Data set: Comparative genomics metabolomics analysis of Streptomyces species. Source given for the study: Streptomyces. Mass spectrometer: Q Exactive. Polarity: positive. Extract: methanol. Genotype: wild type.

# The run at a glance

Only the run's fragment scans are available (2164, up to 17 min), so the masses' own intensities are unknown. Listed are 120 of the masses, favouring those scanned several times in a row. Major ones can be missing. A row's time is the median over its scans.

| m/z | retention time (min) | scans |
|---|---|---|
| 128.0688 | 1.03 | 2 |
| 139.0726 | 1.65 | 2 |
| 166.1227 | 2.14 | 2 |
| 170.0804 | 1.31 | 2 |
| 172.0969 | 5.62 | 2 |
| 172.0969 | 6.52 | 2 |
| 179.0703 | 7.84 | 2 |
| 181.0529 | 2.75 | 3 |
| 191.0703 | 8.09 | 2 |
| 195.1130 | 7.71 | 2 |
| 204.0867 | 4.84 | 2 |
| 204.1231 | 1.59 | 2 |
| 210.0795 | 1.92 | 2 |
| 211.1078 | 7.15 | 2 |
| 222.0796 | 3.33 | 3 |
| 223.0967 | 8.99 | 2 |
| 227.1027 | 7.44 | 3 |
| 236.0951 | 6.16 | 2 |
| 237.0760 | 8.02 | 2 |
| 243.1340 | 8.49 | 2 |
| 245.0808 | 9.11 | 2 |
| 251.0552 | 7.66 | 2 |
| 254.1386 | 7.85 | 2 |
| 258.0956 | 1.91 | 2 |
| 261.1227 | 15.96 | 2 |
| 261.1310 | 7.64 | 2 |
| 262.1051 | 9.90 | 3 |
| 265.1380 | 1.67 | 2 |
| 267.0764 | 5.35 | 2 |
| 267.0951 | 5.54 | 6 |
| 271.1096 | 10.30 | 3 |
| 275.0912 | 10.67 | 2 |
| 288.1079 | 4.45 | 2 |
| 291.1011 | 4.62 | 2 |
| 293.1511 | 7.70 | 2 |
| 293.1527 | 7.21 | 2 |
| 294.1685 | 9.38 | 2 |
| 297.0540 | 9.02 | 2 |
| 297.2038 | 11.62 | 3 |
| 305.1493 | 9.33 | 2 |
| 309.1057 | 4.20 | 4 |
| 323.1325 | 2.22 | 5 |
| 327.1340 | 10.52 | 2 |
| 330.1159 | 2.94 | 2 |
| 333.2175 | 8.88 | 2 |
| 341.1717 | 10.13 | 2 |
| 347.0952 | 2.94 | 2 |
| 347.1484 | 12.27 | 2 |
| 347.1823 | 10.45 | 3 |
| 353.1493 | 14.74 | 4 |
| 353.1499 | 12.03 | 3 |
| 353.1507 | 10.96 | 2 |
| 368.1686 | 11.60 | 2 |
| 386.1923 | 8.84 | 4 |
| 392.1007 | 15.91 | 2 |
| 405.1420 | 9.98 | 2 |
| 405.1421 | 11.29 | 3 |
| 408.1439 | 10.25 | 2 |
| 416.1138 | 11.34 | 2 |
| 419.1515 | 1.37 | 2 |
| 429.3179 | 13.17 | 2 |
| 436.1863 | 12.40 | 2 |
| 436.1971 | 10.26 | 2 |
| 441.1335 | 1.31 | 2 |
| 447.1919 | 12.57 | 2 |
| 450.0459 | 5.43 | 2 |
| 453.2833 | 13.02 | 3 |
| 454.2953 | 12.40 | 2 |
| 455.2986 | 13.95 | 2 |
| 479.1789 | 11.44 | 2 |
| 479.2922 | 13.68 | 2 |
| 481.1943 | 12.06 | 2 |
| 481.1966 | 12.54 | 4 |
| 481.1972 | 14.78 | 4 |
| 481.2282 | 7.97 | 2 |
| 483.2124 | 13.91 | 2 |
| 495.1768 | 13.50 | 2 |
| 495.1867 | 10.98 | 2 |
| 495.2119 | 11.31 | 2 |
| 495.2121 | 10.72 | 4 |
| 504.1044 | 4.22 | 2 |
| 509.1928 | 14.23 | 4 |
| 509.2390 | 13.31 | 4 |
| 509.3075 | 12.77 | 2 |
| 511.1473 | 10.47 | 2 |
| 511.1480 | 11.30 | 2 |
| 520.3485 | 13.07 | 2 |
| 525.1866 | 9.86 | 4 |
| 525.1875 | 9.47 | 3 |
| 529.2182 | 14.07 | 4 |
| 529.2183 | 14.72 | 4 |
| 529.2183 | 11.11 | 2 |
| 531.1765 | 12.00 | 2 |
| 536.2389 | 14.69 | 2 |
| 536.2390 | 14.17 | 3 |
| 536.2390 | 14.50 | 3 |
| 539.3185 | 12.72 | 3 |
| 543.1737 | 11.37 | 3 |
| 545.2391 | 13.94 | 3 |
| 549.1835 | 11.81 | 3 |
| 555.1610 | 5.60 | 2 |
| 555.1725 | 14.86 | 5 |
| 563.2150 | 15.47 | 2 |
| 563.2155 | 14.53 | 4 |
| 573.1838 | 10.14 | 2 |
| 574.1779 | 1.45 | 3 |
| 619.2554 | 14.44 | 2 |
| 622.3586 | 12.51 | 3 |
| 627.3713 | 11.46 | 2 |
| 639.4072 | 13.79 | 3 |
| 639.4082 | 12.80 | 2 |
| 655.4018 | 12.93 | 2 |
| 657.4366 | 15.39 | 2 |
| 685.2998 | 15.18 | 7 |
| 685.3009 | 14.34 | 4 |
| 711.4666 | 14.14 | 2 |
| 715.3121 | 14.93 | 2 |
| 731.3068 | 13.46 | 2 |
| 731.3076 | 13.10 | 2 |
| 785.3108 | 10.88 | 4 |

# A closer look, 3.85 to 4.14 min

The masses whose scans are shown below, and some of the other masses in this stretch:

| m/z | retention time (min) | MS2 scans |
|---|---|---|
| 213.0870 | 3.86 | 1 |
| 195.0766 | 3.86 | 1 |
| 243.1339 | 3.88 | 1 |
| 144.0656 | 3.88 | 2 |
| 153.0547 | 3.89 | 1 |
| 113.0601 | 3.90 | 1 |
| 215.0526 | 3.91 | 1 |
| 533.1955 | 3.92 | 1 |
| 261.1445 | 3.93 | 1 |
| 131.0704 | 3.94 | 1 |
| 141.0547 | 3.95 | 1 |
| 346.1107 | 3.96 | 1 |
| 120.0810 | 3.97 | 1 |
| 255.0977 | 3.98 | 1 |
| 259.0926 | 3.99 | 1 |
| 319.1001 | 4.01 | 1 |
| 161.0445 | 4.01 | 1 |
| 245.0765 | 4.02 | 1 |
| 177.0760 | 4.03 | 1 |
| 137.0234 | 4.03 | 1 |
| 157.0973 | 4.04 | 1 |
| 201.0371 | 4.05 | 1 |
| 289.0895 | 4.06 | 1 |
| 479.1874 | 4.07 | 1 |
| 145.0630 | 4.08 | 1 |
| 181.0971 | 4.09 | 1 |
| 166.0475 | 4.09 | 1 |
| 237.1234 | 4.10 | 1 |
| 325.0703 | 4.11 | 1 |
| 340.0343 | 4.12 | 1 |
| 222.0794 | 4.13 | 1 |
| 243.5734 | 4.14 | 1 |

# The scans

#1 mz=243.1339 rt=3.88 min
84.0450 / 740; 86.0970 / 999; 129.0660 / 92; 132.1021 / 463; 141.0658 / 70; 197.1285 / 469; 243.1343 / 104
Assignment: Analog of Pyroglutamylvaline (CC(C)C(NC(=O)C1CCC(=O)N1)C(=O)O); mass difference +14.0157, +CH2. That gives C11H18N2O4 ([M+H]+). Probably one more CH2 (methylated form or homolog); the site is not known. Treat the relationship as a lead only.
Peaks: 84.0450: C4H6NO+ | 86.0970: C5H12N+ | 129.0660: C5H9N2O2+ | 132.1021: C6H14NO2+ | 197.1285: C10H17N2O2+ (loss of CH2O2) | 243.1343: C11H19N2O4+ (precursor)

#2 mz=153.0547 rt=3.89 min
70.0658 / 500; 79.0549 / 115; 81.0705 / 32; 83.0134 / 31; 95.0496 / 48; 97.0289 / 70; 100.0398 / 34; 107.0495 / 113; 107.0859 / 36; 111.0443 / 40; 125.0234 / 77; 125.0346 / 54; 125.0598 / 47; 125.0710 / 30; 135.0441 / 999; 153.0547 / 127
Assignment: Losses from the precursor: H2O to 135.0441, CH2O2 to 107.0495, C2H2O3 to 79.0549. Fragments with one fitting formula: 125.0346 C5H5N2O2+, 125.0234 C6H5O3+, 107.0495 C7H7O+, 97.0289 C5H5O2+, 79.0549 C6H7+.

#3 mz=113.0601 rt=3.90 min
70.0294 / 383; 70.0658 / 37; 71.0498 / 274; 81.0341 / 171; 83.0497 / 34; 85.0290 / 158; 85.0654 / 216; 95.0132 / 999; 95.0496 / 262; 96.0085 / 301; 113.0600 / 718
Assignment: The ion is C6H9O2+. A better scan would help confirm this.

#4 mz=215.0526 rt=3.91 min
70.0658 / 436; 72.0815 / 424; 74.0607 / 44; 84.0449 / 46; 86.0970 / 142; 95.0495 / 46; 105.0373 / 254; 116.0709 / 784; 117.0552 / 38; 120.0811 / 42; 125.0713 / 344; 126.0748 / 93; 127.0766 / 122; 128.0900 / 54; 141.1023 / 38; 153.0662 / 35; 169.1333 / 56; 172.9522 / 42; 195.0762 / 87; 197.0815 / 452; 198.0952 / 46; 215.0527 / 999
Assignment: Fragments with one fitting formula: 84.0449 C4H6NO+.

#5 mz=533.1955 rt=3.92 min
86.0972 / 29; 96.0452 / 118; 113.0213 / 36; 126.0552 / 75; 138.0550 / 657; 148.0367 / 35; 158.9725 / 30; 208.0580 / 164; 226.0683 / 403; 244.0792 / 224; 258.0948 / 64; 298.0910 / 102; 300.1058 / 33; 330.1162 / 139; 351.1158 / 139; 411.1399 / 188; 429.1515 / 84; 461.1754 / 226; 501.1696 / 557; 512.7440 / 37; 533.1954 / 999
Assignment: Likely formula C20H34N2O13 ([M+Na]+, ion C20H34N2NaO13+).
Peaks: 86.0972: C5H12N+ | 96.0452: C5H6NO+ | 113.0213: C3H6NaO3+ | 126.0552: C6H8NO2+ | 138.0550: C7H8NO2+ | 148.0367: C6H7NNaO2+ | 208.0580: C8H11NNaO4+ | 226.0683: C8H13NNaO5+ | 244.0792: C8H15NNaO6+ | 258.0948: C9H17NNaO6+ | 298.0910: C11H17NNaO7+ | 300.1058: C11H19NNaO7+ | 330.1162: C12H21NNaO8+ | 411.1399: C18H23N2O9+ | 429.1515: C18H25N2O10+ | 461.1754: C17H30N2NaO11+ (loss of C3H4O2) | 501.1696: C19H30N2NaO12+ (loss of CH4O) | 533.1954: C20H34N2NaO13+ (precursor)
Ranked candidates for C20H34N2O13 [M+Na]+: COC1OC(CO)C(OC2OC(CO)C(O)C(O)C2NC(C)=O)C(OC(C)C(=O)O)C1NC(C)=O (in silico): 0.18 | something else: 0.82

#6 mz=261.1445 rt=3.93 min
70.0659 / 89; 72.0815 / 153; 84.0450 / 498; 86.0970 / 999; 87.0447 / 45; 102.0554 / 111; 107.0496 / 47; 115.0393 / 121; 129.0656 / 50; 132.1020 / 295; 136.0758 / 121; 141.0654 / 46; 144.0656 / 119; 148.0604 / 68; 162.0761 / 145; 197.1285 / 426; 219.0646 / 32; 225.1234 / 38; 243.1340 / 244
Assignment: Likely formula C11H20N2O5 ([M+H]+, ion C11H21N2O5+). Class: Carboxylic acids and derivatives.
Peaks: 70.0659: C4H8N+ | 72.0815: C4H10N+ | 84.0450: C4H6NO+ | 86.0970: C5H12N+ | 87.0447: C4H7O2+ | 102.0554: C4H8NO2+ | 107.0496: C7H7O+ | 115.0393: C5H7O3+ | 129.0656: C5H9N2O2+ | 132.1020: C6H14NO2+ | 136.0758: C8H10NO+ | 141.0654: C6H9N2O2+ | 144.0656: C6H10NO3+ | 148.0604: C5H10NO4+ | 162.0761: C6H12NO4+ (loss of C5H9NO) | 197.1285: C10H17N2O2+ (loss of CH2O2 + H2O) | 243.1340: C11H19N2O4+ (loss of H2O)
Ranked candidates for C11H20N2O5 [M+H]+: Glu-Leu, CC(C)CC(NC(=O)C(N)CCC(=O)O)C(=O)O: 0.19 | glutamylisoleucine, CCC(C)C(NC(=O)C(N)CCC(=O)O)C(=O)O: 0.10 | something else: 0.71

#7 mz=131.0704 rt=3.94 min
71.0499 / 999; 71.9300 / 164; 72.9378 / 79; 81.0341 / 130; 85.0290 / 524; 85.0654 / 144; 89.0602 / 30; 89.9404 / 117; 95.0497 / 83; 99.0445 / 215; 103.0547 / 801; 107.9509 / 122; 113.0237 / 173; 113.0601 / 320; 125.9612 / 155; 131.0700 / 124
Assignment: Likely formula C6H10O3 ([M+H]+, ion C6H11O3+).
Peaks: 71.0499: C4H7O+ (loss of C2H4O2) | 81.0341: C5H5O+ | 85.0290: C4H5O2+ (loss of C2H6O) | 85.0654: C5H9O+ (loss of CH2O2) | 95.0497: C6H7O+ (loss of 2 H2O) | 99.0445: C5H7O2+ (loss of CH4O) | 113.0601: C6H9O2+ (loss of H2O) | 131.0700: C6H11O3+ (precursor)

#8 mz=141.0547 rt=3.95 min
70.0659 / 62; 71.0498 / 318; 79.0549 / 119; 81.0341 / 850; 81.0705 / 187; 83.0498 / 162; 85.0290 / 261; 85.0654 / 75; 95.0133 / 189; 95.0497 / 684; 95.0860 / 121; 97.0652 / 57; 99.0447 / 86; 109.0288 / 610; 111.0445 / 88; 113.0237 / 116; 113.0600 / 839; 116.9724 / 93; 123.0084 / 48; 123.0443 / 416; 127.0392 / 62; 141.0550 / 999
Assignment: The ion is C7H9O3+.
Peaks: 71.0498: C4H7O+ (loss of C3H2O2) | 79.0549: C6H7+ (loss of CH2O3) | 81.0341: C5H5O+ (loss of C2H4O2) | 83.0498: C5H7O+ (loss of C2H2O2) | 85.0290: C4H5O2+ (loss of C3H4O) | 85.0654: C5H9O+ (loss of C2O2) | 95.0133: C5H3O2+ (loss of C2H6O) | 95.0497: C6H7O+ (loss of CH2O2) | 97.0652: C6H9O+ (loss of CO2) | 99.0447: C5H7O2+ (loss of C2H2O) | 109.0288: C6H5O2+ (loss of CH4O) | 111.0445: C6H7O2+ (loss of CH2O) | 113.0237: C5H5O3+ (loss of C2H4) | 113.0600: C6H9O2+ (loss of CO) | 123.0443: C7H7O2+ (loss of H2O) | 127.0392: C6H7O3+ (loss of CH2) | 141.0550: C7H9O3+ (precursor)

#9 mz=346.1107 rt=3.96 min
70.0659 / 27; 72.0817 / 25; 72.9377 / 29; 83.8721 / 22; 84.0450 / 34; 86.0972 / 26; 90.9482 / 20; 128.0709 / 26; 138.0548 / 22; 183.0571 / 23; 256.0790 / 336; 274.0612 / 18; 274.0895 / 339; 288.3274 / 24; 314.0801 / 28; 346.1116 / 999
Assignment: Likely formula C12H21NO9 ([M+Na]+, ion C12H21NNaO9+).
Peaks: 70.0659: C4H8N+ | 72.0817: C4H10N+ | 84.0450: C4H6NO+ | 86.0972: C5H12N+ | 128.0709: C6H10NO2+ | 138.0548: C7H8NO2+ | 256.0790: C9H15NNaO6+ (loss of C3H6O3) | 274.0895: C9H17NNaO7+ (loss of C3H4O2) | 346.1116: C12H21NNaO9+ (precursor)

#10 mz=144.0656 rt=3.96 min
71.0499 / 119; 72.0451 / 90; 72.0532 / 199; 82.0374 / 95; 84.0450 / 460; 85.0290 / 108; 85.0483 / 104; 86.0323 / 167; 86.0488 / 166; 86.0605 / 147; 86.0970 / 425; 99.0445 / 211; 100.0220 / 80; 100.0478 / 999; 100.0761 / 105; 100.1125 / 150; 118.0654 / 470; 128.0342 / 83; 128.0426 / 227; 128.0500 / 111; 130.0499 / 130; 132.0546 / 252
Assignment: Tentative composition C6H10NO3+. A better scan would help confirm this. Some main peaks are unassigned, so the spectrum may be mixed.

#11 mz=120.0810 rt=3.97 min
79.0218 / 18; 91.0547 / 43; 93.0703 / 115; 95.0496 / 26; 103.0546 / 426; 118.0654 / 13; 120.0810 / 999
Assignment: The ion is C8H10N+.
Peaks: 91.0547: C7H7+ (loss of CH3N) | 93.0703: C7H9+ (loss of HCN) | 103.0546: C8H7+ (loss of NH3) | 120.0810: C8H10N+ (precursor)

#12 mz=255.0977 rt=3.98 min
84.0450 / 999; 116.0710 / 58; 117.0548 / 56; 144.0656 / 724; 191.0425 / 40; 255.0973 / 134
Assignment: Tentative composition C11H15N2O5+. Class: Carboxylic acids and derivatives.
Peaks: 84.0450: C4H6NO+ | 116.0710: C5H10NO2+ | 117.0548: C5H9O3+ | 144.0656: C6H10NO3+ | 255.0973: C11H15N2O5+ (precursor)

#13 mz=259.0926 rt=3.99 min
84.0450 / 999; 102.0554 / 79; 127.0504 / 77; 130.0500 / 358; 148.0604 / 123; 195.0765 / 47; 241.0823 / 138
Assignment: [M+H-H2O]+ of C10H16N2O7; a weak lead is Glu-glu, NC(CCC(=O)O)C(=O)NC(CCC(=O)O)C(=O)O or something close to it. Class: Carboxylic acids and derivatives.
Peaks: 84.0450: C4H6NO+ | 102.0554: C4H8NO2+ | 127.0504: C5H7N2O2+ | 130.0500: C5H8NO3+ | 148.0604: C5H10NO4+ | 195.0765: C9H11N2O3+ (loss of CH2O2 + H2O) | 241.0823: C10H13N2O5+ (loss of H2O)

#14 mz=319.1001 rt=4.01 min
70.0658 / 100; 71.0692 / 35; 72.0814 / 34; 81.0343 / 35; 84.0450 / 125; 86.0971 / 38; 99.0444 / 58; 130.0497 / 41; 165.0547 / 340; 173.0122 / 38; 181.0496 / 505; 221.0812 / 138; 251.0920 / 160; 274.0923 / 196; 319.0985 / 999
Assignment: Fragments with one fitting formula: 99.0444 C5H7O2+, 84.0450 C4H6NO+, 72.0814 C4H10N+.

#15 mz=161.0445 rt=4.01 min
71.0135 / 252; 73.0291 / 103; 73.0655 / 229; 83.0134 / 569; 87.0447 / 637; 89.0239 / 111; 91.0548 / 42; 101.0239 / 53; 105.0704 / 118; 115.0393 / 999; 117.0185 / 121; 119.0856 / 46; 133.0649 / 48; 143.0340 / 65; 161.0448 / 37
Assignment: Likely formula C6H8O5 ([M+H]+, ion C6H9O5+).
Peaks: 71.0135: C3H3O2+ (loss of C3H6O3) | 73.0291: C3H5O2+ (loss of C3H4O3) | 73.0655: C4H9O+ (loss of C2O4) | 83.0134: C4H3O2+ (loss of C2H6O3) | 87.0447: C4H7O2+ (loss of C2H2O3) | 89.0239: C3H5O3+ (loss of C3H4O2) | 101.0239: C4H5O3+ (loss of C2H4O2) | 115.0393: C5H7O3+ (loss of CH2O2) | 117.0185: C4H5O4+ (loss of C2H4O) | 143.0340: C6H7O4+ (loss of H2O) | 161.0448: C6H9O5+ (precursor)

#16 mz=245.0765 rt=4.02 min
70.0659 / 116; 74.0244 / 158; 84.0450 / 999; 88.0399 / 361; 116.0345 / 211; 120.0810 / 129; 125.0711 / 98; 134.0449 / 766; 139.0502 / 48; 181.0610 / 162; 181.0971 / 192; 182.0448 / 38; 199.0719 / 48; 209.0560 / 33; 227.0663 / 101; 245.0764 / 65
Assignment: [M+H]+ of C9H12N2O6; a weak lead is PyroGlu-Asp, O=C(O)CC(NC(=O)C1CCC(=O)N1)C(=O)O or something close to it.
Peaks: 70.0659: C4H8N+ | 74.0244: C2H4NO2+ | 84.0450: C4H6NO+ | 88.0399: C3H6NO2+ | 116.0345: C4H6NO3+ | 120.0810: C8H10N+ | 125.0711: C6H9N2O+ | 134.0449: C4H8NO4+ | 139.0502: C6H7N2O2+ | 181.0610: C8H9N2O3+ (loss of CH2O2 + H2O) | 199.0719: C8H11N2O4+ (loss of CH2O2) | 227.0663: C9H11N2O5+ (loss of H2O) | 245.0764: C9H13N2O6+ (precursor)
Ranked candidates for C9H12N2O6 [M+H]+: PyroGlu-Asp, O=C(O)CC(NC(=O)C1CCC(=O)N1)C(=O)O: 0.46 | something else: 0.54

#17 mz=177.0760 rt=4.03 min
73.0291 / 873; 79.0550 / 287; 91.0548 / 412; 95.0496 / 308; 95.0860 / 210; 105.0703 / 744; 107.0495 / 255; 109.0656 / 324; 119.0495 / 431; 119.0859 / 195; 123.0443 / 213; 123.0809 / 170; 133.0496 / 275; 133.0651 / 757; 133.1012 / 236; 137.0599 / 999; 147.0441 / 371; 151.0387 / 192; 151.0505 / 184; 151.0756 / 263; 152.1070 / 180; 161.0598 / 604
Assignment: Losses from the precursor: 3 H2O to 123.0443. Fragments with one fitting formula: 133.0496 C5H9O4+, 123.0809 C8H11O+, 109.0656 C7H9O+.

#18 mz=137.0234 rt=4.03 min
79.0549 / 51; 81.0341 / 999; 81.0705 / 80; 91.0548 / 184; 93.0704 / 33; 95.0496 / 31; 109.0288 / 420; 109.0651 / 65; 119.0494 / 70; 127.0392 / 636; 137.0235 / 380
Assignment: The ion is C7H5O3+.
Peaks: 81.0341: C5H5O+ (loss of C2O2) | 109.0288: C6H5O2+ (loss of CO) | 137.0235: C7H5O3+ (precursor)

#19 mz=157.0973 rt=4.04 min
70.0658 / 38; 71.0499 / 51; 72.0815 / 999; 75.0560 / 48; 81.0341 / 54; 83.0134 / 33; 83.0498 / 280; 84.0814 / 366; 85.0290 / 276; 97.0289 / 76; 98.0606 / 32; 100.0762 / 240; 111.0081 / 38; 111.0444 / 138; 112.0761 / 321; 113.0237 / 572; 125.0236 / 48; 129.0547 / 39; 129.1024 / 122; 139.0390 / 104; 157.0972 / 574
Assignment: Likely formula C7H12N2O2 ([M+H]+, ion C7H13N2O2+). Class: Carboxylic acids and derivatives.
Peaks: 71.0499: C4H7O+ (loss of C3H6N2O) | 72.0815: C4H10N+ (loss of C3H3NO2) | 75.0560: C2H7N2O+ (loss of C5H6O) | 81.0341: C5H5O+ (loss of C2H8N2O) | 83.0498: C5H7O+ (loss of C2H6N2O) | 84.0814: C5H10N+ (loss of C2H3NO2) | 85.0290: C4H5O2+ (loss of C3H8N2) | 97.0289: C5H5O2+ (loss of C2H8N2) | 100.0762: C5H10NO+ (loss of C2H3NO) | 111.0444: C6H7O2+ (loss of CH6N2) | 112.0761: C6H10NO+ (loss of CH3NO) | 129.1024: C6H13N2O+ (loss of CO) | 157.0972: C7H13N2O2+ (precursor)
Ranked candidates for C7H12N2O2 [M+H]+: CC(C)C1NC(=O)CNC1=O: 0.10 | 3-propylpiperazine-2,5-dione, CCCC1NC(=O)CNC1=O: 0.03 | something else: 0.87

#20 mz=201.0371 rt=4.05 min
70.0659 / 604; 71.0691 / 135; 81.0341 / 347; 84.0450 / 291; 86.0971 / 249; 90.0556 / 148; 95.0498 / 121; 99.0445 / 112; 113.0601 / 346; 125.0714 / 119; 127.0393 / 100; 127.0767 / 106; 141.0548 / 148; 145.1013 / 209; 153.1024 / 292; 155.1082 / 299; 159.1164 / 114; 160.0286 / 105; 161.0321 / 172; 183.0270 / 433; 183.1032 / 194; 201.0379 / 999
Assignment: Losses from the precursor: H2O to 183.0270. Fragments with one fitting formula: 99.0445 C5H7O2+.

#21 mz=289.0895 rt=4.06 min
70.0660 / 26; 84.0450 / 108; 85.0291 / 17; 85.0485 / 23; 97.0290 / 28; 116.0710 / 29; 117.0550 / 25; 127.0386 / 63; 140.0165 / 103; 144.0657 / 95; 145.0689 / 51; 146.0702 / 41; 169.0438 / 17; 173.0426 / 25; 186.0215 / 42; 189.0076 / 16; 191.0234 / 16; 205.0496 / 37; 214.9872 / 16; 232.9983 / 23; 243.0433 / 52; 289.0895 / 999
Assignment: Fragments with one fitting formula: 144.0657 C6H10NO3+, 117.0550 C5H9O3+, 116.0710 C5H10NO2+, 97.0290 C5H5O2+, 85.0291 C4H5O2+, 84.0450 C4H6NO+.

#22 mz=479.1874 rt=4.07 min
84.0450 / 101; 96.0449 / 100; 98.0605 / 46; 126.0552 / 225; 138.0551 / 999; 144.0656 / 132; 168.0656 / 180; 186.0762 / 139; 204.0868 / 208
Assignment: [M+H-H2O]+ of C19H32N2O13; probably (NAG)(NAM)-None, CC(=O)NC1C(OC2C(CO)OC(O)C(NC(C)=O)C2OC(C)C(=O)O)OC(CO)C(O)C1O or a near isomer. Class: Organooxygen compounds.
Peaks: 84.0450: C4H6NO+ | 96.0449: C5H6NO+ | 98.0605: C5H8NO+ | 126.0552: C6H8NO2+ | 138.0551: C7H8NO2+ | 144.0656: C6H10NO3+ | 168.0656: C8H10NO3+ | 186.0762: C8H12NO4+ | 204.0868: C8H14NO5+
Ranked candidates: (NAG)(NAM)-None, CC(=O)NC1C(OC2C(CO)OC(O)C(NC(C)=O)C2OC(C)C(=O)O)OC(CO)C(O)C1O as [M+H-H2O]+: 0.26 | (NAG)(anNAM)-None, CC(=O)NC1C(OC2C3COC(O3)C(NC(C)=O)C2OC(C)C(=O)O)OC(CO)C(O)C1O as [M+H]+: 0.07 | beta-MurNAc-(1->4)-GlcpNAc, CC(=O)NC1C(O)OC(CO)C(OC2OC(CO)C(O)C(OC(C)C(=O)O)C2NC(C)=O)C1O as [M+H-H2O]+: 0.07 | CC(=O)NC1C(OC(=O)C(C)OC2C(O)C(CO)OC(O)C2NC(C)=O)OC(CO)C(O)C1O as [M+H-H2O]+: 0.03 | something else: 0.57

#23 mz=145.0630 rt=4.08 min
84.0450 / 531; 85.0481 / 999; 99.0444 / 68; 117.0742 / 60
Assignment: Fragments with one fitting formula: 99.0444 C5H7O2+, 84.0450 C4H6NO+.

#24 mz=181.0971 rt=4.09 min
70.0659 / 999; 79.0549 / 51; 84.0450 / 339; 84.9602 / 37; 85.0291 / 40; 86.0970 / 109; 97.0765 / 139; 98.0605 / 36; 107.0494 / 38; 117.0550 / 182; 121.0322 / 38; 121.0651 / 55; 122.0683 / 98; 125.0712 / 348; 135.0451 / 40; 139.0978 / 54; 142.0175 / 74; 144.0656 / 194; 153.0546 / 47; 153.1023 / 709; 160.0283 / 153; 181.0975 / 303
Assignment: The ion is C9H13N2O2+.
Peaks: 70.0659: C4H8N+ | 79.0549: C6H7+ | 84.0450: C4H6NO+ (loss of C5H7NO) | 85.0291: C4H5O2+ (loss of C5H8N2) | 97.0765: C5H9N2+ (loss of C4H4O2) | 121.0651: C8H9O+ (loss of CH4N2O) | 125.0712: C6H9N2O+ (loss of C3H4O) | 153.1023: C8H13N2O+ (loss of CO) | 181.0975: C9H13N2O2+ (precursor)
Ranked candidates: O=C1NC(CCO)C(=O)N2CCCC12 as [M+H-H2O]+: 0.12 | CC=C1NC(=O)C2CCCN2C1=O as [M+H]+: 0.10 | something else: 0.78

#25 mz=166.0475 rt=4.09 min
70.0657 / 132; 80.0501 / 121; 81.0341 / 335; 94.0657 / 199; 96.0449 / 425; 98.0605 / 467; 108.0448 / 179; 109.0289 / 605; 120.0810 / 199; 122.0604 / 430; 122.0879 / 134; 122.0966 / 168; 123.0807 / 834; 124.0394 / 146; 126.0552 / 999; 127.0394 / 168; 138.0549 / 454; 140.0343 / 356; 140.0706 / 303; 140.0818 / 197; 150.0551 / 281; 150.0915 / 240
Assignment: The ion is C6H9NNaO3+. This ion alone may not settle the call.
Peaks: 70.0657: C4H8N+ (loss of C2HNaO3) | 80.0501: C5H6N+ (loss of CH3NaO3) | 81.0341: C5H5O+ (loss of CH4NNaO2) | 96.0449: C5H6NO+ (loss of CH3NaO2) | 98.0605: C5H8NO+ (loss of CHNaO2) | 108.0448: C6H6NO+ | 109.0289: C6H5O2+ | 124.0394: C6H6NO2+ | 126.0552: C6H8NO2+ (loss of HNaO) | 127.0394: C6H7O3+ (loss of H2NNa)

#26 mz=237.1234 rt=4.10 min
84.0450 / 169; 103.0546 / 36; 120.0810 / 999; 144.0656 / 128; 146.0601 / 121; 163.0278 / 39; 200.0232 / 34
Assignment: Likely formula C12H16N2O3 ([M+H]+, ion C12H17N2O3+).
Peaks: 84.0450: C4H6NO+ | 120.0810: C8H10N+ | 144.0656: C6H10NO3+ (loss of C6H7N) | 146.0601: C9H8NO+ (loss of C3H9NO2)
Ranked candidates for C12H16N2O3 [M+H]+: 2-(ethylcarbamoylamino)-3-phenylpropanoic acid, CCNC(=O)NC(Cc1ccccc1)C(=O)O: 0.14 | Ala-phe, CC(N)C(=O)NC(Cc1ccccc1)C(=O)O: 0.11 | beta-Ala-Phe, NCCC(=O)NC(Cc1ccccc1)C(=O)O: 0.05 | something else: 0.70

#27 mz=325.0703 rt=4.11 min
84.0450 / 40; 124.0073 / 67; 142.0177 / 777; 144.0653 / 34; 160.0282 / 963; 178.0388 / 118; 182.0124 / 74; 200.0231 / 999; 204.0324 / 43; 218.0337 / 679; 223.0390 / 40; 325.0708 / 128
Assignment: Probably not a sample metabolite as such: calcium adduct ion, CaC12H17N2O6+.

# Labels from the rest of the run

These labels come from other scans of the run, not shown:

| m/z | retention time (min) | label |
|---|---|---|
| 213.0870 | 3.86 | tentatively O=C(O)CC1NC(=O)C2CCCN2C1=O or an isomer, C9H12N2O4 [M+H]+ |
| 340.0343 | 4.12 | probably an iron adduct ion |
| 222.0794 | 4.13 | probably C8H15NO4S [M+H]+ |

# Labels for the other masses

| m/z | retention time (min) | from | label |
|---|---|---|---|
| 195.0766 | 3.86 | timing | probably [M+H-H2O]+ of the molecule that gives 213.0870 (tentatively O=C(O)CC1NC(=O)C2CCCN2C1=O or an isomer) |
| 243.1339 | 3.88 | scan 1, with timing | probably [M+H-H2O]+ of the molecule that gives 261.1445 (C11H20N2O5) |
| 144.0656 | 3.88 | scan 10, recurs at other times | tentatively C6H10NO3+ (the spectrum may be mixed) (perhaps background, or a peak's tail) |
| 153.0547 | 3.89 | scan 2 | unassigned |
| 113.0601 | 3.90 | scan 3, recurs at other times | probably C6H9O2+ (perhaps background, or a peak's tail) |
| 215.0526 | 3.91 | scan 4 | unassigned |
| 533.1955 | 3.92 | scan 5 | probably C20H34N2O13 [M+Na]+ |
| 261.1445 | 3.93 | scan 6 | probably C11H20N2O5 [M+H]+ |
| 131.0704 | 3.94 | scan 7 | probably C6H10O3 [M+H]+ |
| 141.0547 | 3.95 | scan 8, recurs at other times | C7H9O3+ (perhaps background, or a peak's tail) |
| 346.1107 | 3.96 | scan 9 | probably C12H21NO9 [M+Na]+ |
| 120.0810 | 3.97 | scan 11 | C8H10N+ |
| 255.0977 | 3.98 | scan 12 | tentatively C11H15N2O5+ |
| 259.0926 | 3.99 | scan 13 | tentatively Glu-glu or an isomer, C10H16N2O7 [M+H-H2O]+ |
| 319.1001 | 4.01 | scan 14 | unassigned |
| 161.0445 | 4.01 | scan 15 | probably C6H8O5 [M+H]+ |
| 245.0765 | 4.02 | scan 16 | tentatively PyroGlu-Asp or an isomer, C9H12N2O6 [M+H]+ |
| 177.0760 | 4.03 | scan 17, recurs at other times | unassigned (perhaps background, or a peak's tail) |
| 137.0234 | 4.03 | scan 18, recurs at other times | C7H5O3+ (perhaps background, or a peak's tail) |
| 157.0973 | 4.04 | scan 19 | probably C7H12N2O2 [M+H]+ |
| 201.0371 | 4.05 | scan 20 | unassigned |
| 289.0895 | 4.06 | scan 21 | unassigned |
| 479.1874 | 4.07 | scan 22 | likely (NAG)(NAM)-None or an isomer, C19H32N2O13 [M+H-H2O]+ |
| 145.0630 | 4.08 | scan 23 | unassigned |
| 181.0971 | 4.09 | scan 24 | C9H13N2O2+ |
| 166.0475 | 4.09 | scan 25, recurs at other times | probably C6H9NNaO3+ (perhaps background, or a peak's tail) |
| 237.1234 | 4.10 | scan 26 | probably C12H16N2O3 [M+H]+ |
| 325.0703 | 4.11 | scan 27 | probably a calcium adduct ion |
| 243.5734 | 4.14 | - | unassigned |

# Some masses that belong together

- At 3.86 min, 2 masses probably come from one molecule, tentatively O=C(O)CC1NC(=O)C2CCCN2C1=O or an isomer (C9H12N2O4): 213.0870 [M+H]+ and 195.0766 [M+H-H2O]+.
- At 3.93 min, 2 masses probably come from one molecule, C11H20N2O5: 261.1445 [M+H]+ and 243.1339 [M+H-H2O]+.